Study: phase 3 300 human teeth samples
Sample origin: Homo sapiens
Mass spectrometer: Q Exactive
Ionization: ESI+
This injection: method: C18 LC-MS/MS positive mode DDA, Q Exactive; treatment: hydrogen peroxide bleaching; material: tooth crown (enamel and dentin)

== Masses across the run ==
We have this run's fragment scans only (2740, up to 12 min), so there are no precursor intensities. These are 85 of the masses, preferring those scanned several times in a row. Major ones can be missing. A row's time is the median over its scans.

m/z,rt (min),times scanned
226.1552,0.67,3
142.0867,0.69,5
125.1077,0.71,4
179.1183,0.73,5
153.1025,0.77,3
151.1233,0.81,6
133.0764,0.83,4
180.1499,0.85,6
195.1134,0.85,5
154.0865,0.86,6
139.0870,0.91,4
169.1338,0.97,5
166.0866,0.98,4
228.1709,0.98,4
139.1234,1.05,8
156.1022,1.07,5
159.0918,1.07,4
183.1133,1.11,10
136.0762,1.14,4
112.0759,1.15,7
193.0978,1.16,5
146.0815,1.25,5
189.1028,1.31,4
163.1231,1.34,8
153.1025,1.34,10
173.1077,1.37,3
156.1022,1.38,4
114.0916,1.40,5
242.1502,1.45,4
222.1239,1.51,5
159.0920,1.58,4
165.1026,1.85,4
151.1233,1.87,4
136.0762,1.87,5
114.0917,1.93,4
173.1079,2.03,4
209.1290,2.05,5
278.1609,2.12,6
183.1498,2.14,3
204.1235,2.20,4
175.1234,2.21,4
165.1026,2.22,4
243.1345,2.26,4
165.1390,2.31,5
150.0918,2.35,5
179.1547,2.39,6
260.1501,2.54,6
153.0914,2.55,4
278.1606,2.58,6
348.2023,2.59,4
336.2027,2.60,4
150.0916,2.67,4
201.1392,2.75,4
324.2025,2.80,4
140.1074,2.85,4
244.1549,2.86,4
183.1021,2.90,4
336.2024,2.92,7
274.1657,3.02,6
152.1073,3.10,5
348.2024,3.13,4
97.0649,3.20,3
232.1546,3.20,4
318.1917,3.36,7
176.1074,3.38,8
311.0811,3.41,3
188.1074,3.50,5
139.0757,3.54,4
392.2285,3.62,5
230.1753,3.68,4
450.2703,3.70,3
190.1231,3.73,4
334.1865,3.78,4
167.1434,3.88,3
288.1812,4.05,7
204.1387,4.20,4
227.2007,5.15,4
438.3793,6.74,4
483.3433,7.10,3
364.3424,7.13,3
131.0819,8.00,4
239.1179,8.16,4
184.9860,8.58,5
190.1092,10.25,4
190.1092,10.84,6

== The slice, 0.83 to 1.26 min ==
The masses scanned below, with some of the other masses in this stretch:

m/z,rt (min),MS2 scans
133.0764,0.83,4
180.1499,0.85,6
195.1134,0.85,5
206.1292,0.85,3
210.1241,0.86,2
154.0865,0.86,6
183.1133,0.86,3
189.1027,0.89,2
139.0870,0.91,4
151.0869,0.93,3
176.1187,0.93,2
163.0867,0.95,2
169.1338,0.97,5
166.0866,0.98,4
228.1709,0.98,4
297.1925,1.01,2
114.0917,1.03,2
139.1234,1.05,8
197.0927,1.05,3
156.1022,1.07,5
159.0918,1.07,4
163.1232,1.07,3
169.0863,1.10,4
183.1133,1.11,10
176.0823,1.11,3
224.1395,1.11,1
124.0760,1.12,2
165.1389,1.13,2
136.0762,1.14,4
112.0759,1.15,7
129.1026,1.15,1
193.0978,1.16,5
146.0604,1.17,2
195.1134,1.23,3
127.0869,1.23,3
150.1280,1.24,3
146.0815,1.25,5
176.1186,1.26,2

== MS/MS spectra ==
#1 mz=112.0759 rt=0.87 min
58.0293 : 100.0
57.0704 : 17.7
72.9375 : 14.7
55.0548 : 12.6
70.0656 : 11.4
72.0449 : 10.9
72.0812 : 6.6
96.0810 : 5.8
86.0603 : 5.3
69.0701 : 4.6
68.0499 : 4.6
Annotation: The ion is C6H10NO+. Estimated probability 1.00.
Peak formulas, by exact mass: 55.0548 = C4H7+; 57.0704 = C4H9+; 58.0293 = C2H4NO+; 68.0499 = C4H6N+; 69.0701 = C5H9+; 70.0656 = C4H8N+; 72.0449 = C3H6NO+; 86.0603 = C4H8NO+

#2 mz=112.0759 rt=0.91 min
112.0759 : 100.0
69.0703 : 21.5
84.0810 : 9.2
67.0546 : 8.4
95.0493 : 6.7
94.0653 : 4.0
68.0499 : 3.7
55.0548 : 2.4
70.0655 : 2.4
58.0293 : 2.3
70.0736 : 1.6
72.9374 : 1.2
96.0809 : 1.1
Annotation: The ion is C6H10NO+. Estimated probability 1.00.
Peak formulas, by exact mass: 55.0548 = C4H7+; 58.0293 = C2H4NO+; 67.0546 = C5H7+; 68.0499 = C4H6N+; 69.0703 = C5H9+; 70.0655 = C4H8N+; 84.0810 = C5H10N+; 94.0653 = C6H8N+; 95.0493 = C6H7O+; 112.0759 = precursor

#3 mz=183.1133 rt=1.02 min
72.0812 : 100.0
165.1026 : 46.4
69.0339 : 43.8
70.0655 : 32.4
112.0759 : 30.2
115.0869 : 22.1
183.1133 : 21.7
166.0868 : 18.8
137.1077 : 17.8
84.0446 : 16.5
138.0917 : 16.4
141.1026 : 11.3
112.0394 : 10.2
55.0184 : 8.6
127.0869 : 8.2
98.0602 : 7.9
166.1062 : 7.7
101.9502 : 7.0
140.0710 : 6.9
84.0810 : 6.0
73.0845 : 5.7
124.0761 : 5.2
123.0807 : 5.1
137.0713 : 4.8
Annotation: The ion is C9H15N2O2+. Estimated probability 0.99.
Peak formulas, by exact mass: 55.0184 = C3H3O+; 69.0339 = C4H5O+; 70.0655 = C4H8N+; 72.0812 = C4H10N+; 84.0446 = C4H6NO+; 84.0810 = C5H10N+; 98.0602 = C5H8NO+; 112.0394 = C5H6NO2+; 112.0759 = C6H10NO+; 115.0869 = C5H11N2O+; 123.0807 = C8H11O+; 124.0761 = C7H10NO+; 127.0869 = C6H11N2O+; 137.0713 = C7H9N2O+; 137.1077 = C8H13N2+; 138.0917 = C8H12NO+; 140.0710 = C7H10NO2+; 141.1026 = C7H13N2O+; 165.1026 = C9H13N2O+; 166.0868 = C9H12NO2+; 183.1133 = precursor

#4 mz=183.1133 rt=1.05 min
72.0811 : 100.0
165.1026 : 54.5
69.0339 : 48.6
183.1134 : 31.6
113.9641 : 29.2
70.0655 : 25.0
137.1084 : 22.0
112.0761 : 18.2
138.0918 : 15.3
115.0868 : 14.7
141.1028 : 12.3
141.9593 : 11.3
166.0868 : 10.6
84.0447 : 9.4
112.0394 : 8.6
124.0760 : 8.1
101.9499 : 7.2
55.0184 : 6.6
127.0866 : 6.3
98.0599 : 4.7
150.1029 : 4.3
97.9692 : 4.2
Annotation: The ion is C9H15N2O2+. Estimated probability 0.99.
Peak formulas, by exact mass: 55.0184 = C3H3O+; 69.0339 = C4H5O+; 70.0655 = C4H8N+; 72.0811 = C4H10N+; 84.0447 = C4H6NO+; 98.0599 = C5H8NO+; 112.0394 = C5H6NO2+; 112.0761 = C6H10NO+; 115.0868 = C5H11N2O+; 124.0760 = C7H10NO+; 127.0866 = C6H11N2O+; 137.1084 = C8H13N2+; 138.0918 = C8H12NO+; 141.1028 = C7H13N2O+; 165.1026 = C9H13N2O+; 166.0868 = C9H12NO2+; 183.1134 = precursor

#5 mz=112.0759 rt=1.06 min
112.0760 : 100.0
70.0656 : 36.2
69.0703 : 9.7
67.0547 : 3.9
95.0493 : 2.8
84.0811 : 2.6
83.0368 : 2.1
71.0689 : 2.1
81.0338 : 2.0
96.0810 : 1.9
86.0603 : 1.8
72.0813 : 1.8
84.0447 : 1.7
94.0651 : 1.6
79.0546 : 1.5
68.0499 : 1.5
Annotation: The ion is C6H10NO+. Estimated probability 1.00.
Peak formulas, by exact mass: 67.0547 = C5H7+; 68.0499 = C4H6N+; 69.0703 = C5H9+; 70.0656 = C4H8N+; 81.0338 = C5H5O+; 84.0447 = C4H6NO+; 84.0811 = C5H10N+; 86.0603 = C4H8NO+; 94.0651 = C6H8N+; 95.0493 = C6H7O+; 112.0760 = precursor

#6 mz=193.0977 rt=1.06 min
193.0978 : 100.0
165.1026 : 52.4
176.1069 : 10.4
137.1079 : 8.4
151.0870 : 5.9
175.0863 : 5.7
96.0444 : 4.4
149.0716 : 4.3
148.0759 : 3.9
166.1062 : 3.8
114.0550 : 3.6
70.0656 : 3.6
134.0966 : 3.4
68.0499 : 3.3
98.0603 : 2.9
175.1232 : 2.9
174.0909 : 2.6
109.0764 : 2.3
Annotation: The ion is C10H13N2O2+. Estimated probability 0.98.
Peak formulas, by exact mass: 68.0499 = C4H6N+; 70.0656 = C4H8N+; 96.0444 = C5H6NO+; 98.0603 = C5H8NO+; 109.0764 = C6H9N2+; 114.0550 = C5H8NO2+; 134.0966 = C9H12N+; 137.1079 = C8H13N2+; 148.0759 = C9H10NO+; 149.0716 = C8H9N2O+; 151.0870 = C8H11N2O+; 165.1026 = C9H13N2O+; 175.0863 = C10H11N2O+; 193.0978 = precursor

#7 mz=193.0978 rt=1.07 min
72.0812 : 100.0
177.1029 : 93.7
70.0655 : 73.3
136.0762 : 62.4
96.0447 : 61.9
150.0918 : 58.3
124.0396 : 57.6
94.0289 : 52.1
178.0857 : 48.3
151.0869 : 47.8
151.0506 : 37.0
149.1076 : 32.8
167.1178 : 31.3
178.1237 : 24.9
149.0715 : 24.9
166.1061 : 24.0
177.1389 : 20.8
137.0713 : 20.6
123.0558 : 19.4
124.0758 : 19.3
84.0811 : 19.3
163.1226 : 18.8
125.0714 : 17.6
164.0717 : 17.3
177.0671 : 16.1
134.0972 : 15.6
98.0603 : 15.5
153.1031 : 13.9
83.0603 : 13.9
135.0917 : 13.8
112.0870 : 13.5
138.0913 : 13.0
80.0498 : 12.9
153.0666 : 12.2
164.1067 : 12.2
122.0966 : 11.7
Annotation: The ion is C10H13N2O2+. This scan alone may not settle the call. Estimated probability 0.95.
Peak formulas, by exact mass: 70.0655 = C4H8N+; 72.0812 = C4H10N+; 80.0498 = C5H6N+; 83.0603 = C4H7N2+; 84.0811 = C5H10N+; 94.0289 = C5H4NO+; 96.0447 = C5H6NO+; 98.0603 = C5H8NO+; 122.0966 = C8H12N+; 123.0558 = C6H7N2O+; 124.0396 = C6H6NO2+; 124.0758 = C7H10NO+; 125.0714 = C6H9N2O+; 134.0972 = C9H12N+; 135.0917 = C8H11N2+; 136.0762 = C8H10NO+; 137.0713 = C7H9N2O+; 138.0913 = C8H12NO+; 149.0715 = C8H9N2O+; 149.1076 = C9H13N2+; 150.0918 = C9H12NO+; 151.0506 = C7H7N2O2+; 151.0869 = C8H11N2O+; 153.0666 = C7H9N2O2+; 164.0717 = C9H10NO2+; 177.0671 = C9H9N2O2+

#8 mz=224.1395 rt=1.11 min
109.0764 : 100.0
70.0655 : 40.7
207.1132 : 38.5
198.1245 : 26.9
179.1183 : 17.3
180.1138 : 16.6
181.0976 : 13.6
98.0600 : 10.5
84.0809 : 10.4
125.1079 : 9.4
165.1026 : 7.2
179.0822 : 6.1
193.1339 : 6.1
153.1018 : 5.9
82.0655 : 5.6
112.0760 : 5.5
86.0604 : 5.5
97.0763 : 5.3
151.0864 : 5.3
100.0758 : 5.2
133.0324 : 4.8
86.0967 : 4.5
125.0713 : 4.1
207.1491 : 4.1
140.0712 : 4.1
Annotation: The ion is C11H18N3O2+. Estimated probability 0.91.
Peak formulas, by exact mass: 70.0655 = C4H8N+; 82.0655 = C5H8N+; 84.0809 = C5H10N+; 86.0604 = C4H8NO+; 86.0967 = C5H12N+; 97.0763 = C5H9N2+; 98.0600 = C5H8NO+; 100.0758 = C5H10NO+; 109.0764 = C6H9N2+; 112.0760 = C6H10NO+; 125.0713 = C6H9N2O+; 125.1079 = C7H13N2+; 140.0712 = C7H10NO2+; 151.0864 = C8H11N2O+; 153.1018 = C8H13N2O+; 165.1026 = C9H13N2O+; 179.0822 = C9H11N2O2+; 179.1183 = C10H15N2O+; 180.1138 = C9H14N3O+; 181.0976 = C9H13N2O2+; 198.1245 = C9H16N3O2+; 207.1132 = C11H15N2O2+

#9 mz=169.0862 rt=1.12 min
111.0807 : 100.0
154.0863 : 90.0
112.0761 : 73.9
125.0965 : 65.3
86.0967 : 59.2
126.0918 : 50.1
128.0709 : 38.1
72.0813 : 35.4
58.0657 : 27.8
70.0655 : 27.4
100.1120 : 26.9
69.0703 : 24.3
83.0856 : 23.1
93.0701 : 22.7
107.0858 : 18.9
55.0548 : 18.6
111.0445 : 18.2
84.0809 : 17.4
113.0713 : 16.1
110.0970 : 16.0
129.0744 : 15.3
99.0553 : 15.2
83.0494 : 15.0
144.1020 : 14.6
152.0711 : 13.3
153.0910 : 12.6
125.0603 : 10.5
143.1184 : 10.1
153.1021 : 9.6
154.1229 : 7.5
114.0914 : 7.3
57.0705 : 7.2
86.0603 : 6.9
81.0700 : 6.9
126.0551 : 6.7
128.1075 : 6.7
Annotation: Mass differences fit CO2 to 125.0965, C3H2O3 to 83.0856. By mass alone: 128.0709 C6H10NO2+, 126.0551 C6H8NO2+, 125.0965 C8H13O+, 125.0603 C7H9O2+, 113.0713 C5H9N2O+, 112.0761 C6H10NO+, 111.0807 C7H11O+, 111.0445 C6H7O2+, 107.0858 C8H11+, 99.0553 C4H7N2O+, 93.0701 C7H9+, 83.0856 C6H11+, 83.0494 C5H7O+, 81.0700 C6H9+, 69.0703 C5H9+, 58.0657 C3H8N+, 57.0705 C4H9+, 55.0548 C4H7+. No confident formula. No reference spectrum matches.

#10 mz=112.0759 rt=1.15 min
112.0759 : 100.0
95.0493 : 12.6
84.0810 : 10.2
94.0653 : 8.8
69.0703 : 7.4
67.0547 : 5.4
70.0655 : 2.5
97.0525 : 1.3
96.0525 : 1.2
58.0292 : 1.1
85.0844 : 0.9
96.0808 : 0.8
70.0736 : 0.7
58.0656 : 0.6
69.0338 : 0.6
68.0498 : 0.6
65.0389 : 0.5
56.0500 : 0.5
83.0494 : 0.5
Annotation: The ion is C6H10NO+. Estimated probability 1.00.
Peak formulas, by exact mass: 56.0500 = C3H6N+; 58.0292 = C2H4NO+; 58.0656 = C3H8N+; 65.0389 = C5H5+; 67.0547 = C5H7+; 68.0498 = C4H6N+; 69.0338 = C4H5O+; 69.0703 = C5H9+; 70.0655 = C4H8N+; 83.0494 = C5H7O+; 84.0810 = C5H10N+; 94.0653 = C6H8N+; 95.0493 = C6H7O+; 112.0759 = precursor

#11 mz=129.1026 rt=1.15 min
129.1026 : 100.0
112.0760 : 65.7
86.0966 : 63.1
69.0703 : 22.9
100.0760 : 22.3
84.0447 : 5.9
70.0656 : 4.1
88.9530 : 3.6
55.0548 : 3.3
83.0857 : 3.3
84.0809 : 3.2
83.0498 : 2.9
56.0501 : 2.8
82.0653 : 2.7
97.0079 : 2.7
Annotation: The ion is C6H13N2O+. Estimated probability 1.00.
Peak formulas, by exact mass: 55.0548 = C4H7+; 56.0501 = C3H6N+; 69.0703 = C5H9+; 70.0656 = C4H8N+; 82.0653 = C5H8N+; 83.0498 = C5H7O+; 84.0447 = C4H6NO+; 84.0809 = C5H10N+; 86.0966 = C5H12N+; 100.0760 = C5H10NO+; 112.0760 = C6H10NO+; 129.1026 = precursor

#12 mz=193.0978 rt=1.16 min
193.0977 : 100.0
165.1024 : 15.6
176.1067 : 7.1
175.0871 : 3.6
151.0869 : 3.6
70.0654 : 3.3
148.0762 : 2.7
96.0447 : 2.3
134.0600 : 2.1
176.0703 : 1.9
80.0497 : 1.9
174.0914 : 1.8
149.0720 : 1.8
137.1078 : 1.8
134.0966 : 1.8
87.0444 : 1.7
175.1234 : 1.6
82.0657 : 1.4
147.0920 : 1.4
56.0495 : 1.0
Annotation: The ion is C10H13N2O2+. Estimated probability 0.90.
Peak formulas, by exact mass: 56.0495 = C3H6N+; 70.0654 = C4H8N+; 80.0497 = C5H6N+; 82.0657 = C5H8N+; 87.0444 = C4H7O2+; 96.0447 = C5H6NO+; 134.0600 = C8H8NO+; 134.0966 = C9H12N+; 137.1078 = C8H13N2+; 147.0920 = C9H11N2+; 148.0762 = C9H10NO+; 149.0720 = C8H9N2O+; 151.0869 = C8H11N2O+; 165.1024 = C9H13N2O+; 175.0871 = C10H11N2O+; 176.0703 = C10H10NO2+; 193.0977 = precursor

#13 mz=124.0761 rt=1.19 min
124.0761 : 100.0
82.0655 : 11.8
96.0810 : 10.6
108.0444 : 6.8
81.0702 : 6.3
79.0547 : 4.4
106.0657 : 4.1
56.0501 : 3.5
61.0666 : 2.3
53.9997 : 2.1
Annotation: The ion is C7H10NO+. Estimated probability 1.00.
Peak formulas, by exact mass: 56.0501 = C3H6N+; 79.0547 = C6H7+; 81.0702 = C6H9+; 82.0655 = C5H8N+; 96.0810 = C6H10N+; 106.0657 = C7H8N+; 108.0444 = C6H6NO+; 124.0761 = precursor

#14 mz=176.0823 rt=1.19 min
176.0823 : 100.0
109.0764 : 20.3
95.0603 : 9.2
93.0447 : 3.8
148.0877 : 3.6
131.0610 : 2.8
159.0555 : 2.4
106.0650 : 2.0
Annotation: The ion is C9H10N3O+. Estimated probability 0.98.
Peak formulas, by exact mass: 93.0447 = C5H5N2+; 95.0603 = C5H7N2+; 106.0650 = C7H8N+; 109.0764 = C6H9N2+; 131.0610 = C8H7N2+; 148.0877 = C8H10N3+; 159.0555 = C9H7N2O+; 176.0823 = precursor

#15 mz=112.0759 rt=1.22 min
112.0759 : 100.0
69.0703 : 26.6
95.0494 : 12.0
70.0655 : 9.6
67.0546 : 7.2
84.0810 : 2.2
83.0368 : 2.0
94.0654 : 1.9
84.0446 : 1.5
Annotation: The ion is C6H10NO+. Estimated probability 1.00.
Peak formulas, by exact mass: 67.0546 = C5H7+; 69.0703 = C5H9+; 70.0655 = C4H8N+; 84.0446 = C4H6NO+; 84.0810 = C5H10N+; 94.0654 = C6H8N+; 95.0494 = C6H7O+; 112.0759 = precursor

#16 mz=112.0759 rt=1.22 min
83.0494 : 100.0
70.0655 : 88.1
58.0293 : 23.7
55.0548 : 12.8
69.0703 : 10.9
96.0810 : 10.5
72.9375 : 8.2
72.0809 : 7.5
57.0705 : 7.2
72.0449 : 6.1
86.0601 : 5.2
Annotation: The ion is C6H10NO+. Estimated probability 1.00.
Chance of each structure: 3-methyl-N-methylidenebut-2-enamide, C=NC(=O)C=C(C)C as [M+H]+: 0.06; N-(hydroxymethyl)-3-methylbut-2-enamide, CC(C)=CC(=O)NCO as [M+H-H2O]+: 0.04; none of these: 0.90
Peak formulas, by exact mass: 55.0548 = C4H7+; 57.0705 = C4H9+; 58.0293 = C2H4NO+; 69.0703 = C5H9+; 70.0655 = C4H8N+; 72.0449 = C3H6NO+; 83.0494 = C5H7O+; 86.0601 = C4H8NO+

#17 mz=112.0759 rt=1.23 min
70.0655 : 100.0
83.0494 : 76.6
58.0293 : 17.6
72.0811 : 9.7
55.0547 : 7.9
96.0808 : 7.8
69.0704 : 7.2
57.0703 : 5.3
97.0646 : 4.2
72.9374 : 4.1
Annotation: The ion is C6H10NO+. Estimated probability 1.00.
Chance of each structure: 3-methyl-N-methylidenebut-2-enamide, C=NC(=O)C=C(C)C as [M+H]+: 0.06; N-(hydroxymethyl)-3-methylbut-2-enamide, CC(C)=CC(=O)NCO as [M+H-H2O]+: 0.04; none of these: 0.90
Peak formulas, by exact mass: 55.0547 = C4H7+; 57.0703 = C4H9+; 58.0293 = C2H4NO+; 69.0704 = C5H9+; 70.0655 = C4H8N+; 83.0494 = C5H7O+

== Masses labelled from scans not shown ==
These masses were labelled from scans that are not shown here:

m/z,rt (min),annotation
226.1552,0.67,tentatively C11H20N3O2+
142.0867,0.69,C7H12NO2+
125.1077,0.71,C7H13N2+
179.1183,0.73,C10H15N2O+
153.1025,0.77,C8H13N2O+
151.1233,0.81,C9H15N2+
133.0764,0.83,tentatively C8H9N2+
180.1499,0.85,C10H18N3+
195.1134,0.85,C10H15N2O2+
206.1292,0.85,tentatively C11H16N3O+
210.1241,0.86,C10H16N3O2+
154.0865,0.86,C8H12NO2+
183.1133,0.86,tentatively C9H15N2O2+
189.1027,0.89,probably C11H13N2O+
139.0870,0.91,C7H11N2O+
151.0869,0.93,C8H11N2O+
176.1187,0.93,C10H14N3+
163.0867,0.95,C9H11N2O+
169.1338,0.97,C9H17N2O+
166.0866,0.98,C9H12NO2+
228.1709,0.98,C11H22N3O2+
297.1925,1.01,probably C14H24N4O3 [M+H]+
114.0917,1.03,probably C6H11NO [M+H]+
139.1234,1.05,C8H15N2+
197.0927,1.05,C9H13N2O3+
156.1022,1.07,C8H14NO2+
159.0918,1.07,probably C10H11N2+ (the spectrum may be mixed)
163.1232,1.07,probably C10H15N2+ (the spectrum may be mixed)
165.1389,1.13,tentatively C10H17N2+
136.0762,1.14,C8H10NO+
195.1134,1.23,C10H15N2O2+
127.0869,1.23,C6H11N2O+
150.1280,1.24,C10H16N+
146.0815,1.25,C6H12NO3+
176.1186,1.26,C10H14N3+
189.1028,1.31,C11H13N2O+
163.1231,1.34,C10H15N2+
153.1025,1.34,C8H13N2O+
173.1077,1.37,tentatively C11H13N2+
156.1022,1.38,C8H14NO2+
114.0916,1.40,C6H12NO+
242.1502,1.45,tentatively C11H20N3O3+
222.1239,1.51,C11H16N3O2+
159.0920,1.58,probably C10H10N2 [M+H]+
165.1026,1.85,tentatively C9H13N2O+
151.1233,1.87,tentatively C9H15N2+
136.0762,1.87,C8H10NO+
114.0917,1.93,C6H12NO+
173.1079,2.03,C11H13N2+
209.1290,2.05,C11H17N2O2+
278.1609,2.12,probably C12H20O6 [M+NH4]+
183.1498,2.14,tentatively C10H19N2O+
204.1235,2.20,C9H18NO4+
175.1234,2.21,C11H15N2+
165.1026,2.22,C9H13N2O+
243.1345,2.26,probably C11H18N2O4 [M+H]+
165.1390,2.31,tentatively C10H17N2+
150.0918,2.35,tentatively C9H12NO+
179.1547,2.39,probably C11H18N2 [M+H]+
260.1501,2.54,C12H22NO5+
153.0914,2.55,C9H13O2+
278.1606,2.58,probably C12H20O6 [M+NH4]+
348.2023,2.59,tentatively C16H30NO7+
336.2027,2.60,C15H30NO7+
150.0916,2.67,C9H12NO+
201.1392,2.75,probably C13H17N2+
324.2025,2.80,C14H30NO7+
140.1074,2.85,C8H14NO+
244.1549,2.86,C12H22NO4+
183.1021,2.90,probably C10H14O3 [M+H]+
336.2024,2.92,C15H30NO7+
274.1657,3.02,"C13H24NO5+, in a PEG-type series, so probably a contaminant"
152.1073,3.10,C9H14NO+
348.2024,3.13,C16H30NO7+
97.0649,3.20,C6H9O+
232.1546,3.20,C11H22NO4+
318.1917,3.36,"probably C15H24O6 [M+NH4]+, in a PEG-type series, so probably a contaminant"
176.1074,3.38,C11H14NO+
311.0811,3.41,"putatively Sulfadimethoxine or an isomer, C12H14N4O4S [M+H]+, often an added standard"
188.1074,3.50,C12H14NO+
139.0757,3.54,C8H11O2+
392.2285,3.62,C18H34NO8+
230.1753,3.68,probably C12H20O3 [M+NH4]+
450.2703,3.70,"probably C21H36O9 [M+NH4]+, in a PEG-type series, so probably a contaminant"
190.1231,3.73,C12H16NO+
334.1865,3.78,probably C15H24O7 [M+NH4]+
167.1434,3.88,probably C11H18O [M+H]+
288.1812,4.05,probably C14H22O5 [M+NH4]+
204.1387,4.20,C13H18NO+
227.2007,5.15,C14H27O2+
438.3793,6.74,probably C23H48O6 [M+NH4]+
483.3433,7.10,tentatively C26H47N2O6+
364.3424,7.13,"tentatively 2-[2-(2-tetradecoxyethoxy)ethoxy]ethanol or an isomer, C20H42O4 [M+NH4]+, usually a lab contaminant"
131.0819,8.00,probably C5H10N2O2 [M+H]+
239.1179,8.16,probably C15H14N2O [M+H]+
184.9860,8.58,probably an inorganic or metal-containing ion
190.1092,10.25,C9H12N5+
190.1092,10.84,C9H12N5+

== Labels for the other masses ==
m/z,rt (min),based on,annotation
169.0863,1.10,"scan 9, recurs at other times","no label (perhaps background, or a peak's tail)"
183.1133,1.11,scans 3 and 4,C9H15N2O2+
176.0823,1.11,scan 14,C9H10N3O+
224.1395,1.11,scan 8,C11H18N3O2+
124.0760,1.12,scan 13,C7H10NO+
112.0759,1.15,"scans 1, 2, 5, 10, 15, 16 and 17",C6H10NO+
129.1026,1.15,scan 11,C6H13N2O+
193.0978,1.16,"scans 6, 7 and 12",C10H13N2O2+
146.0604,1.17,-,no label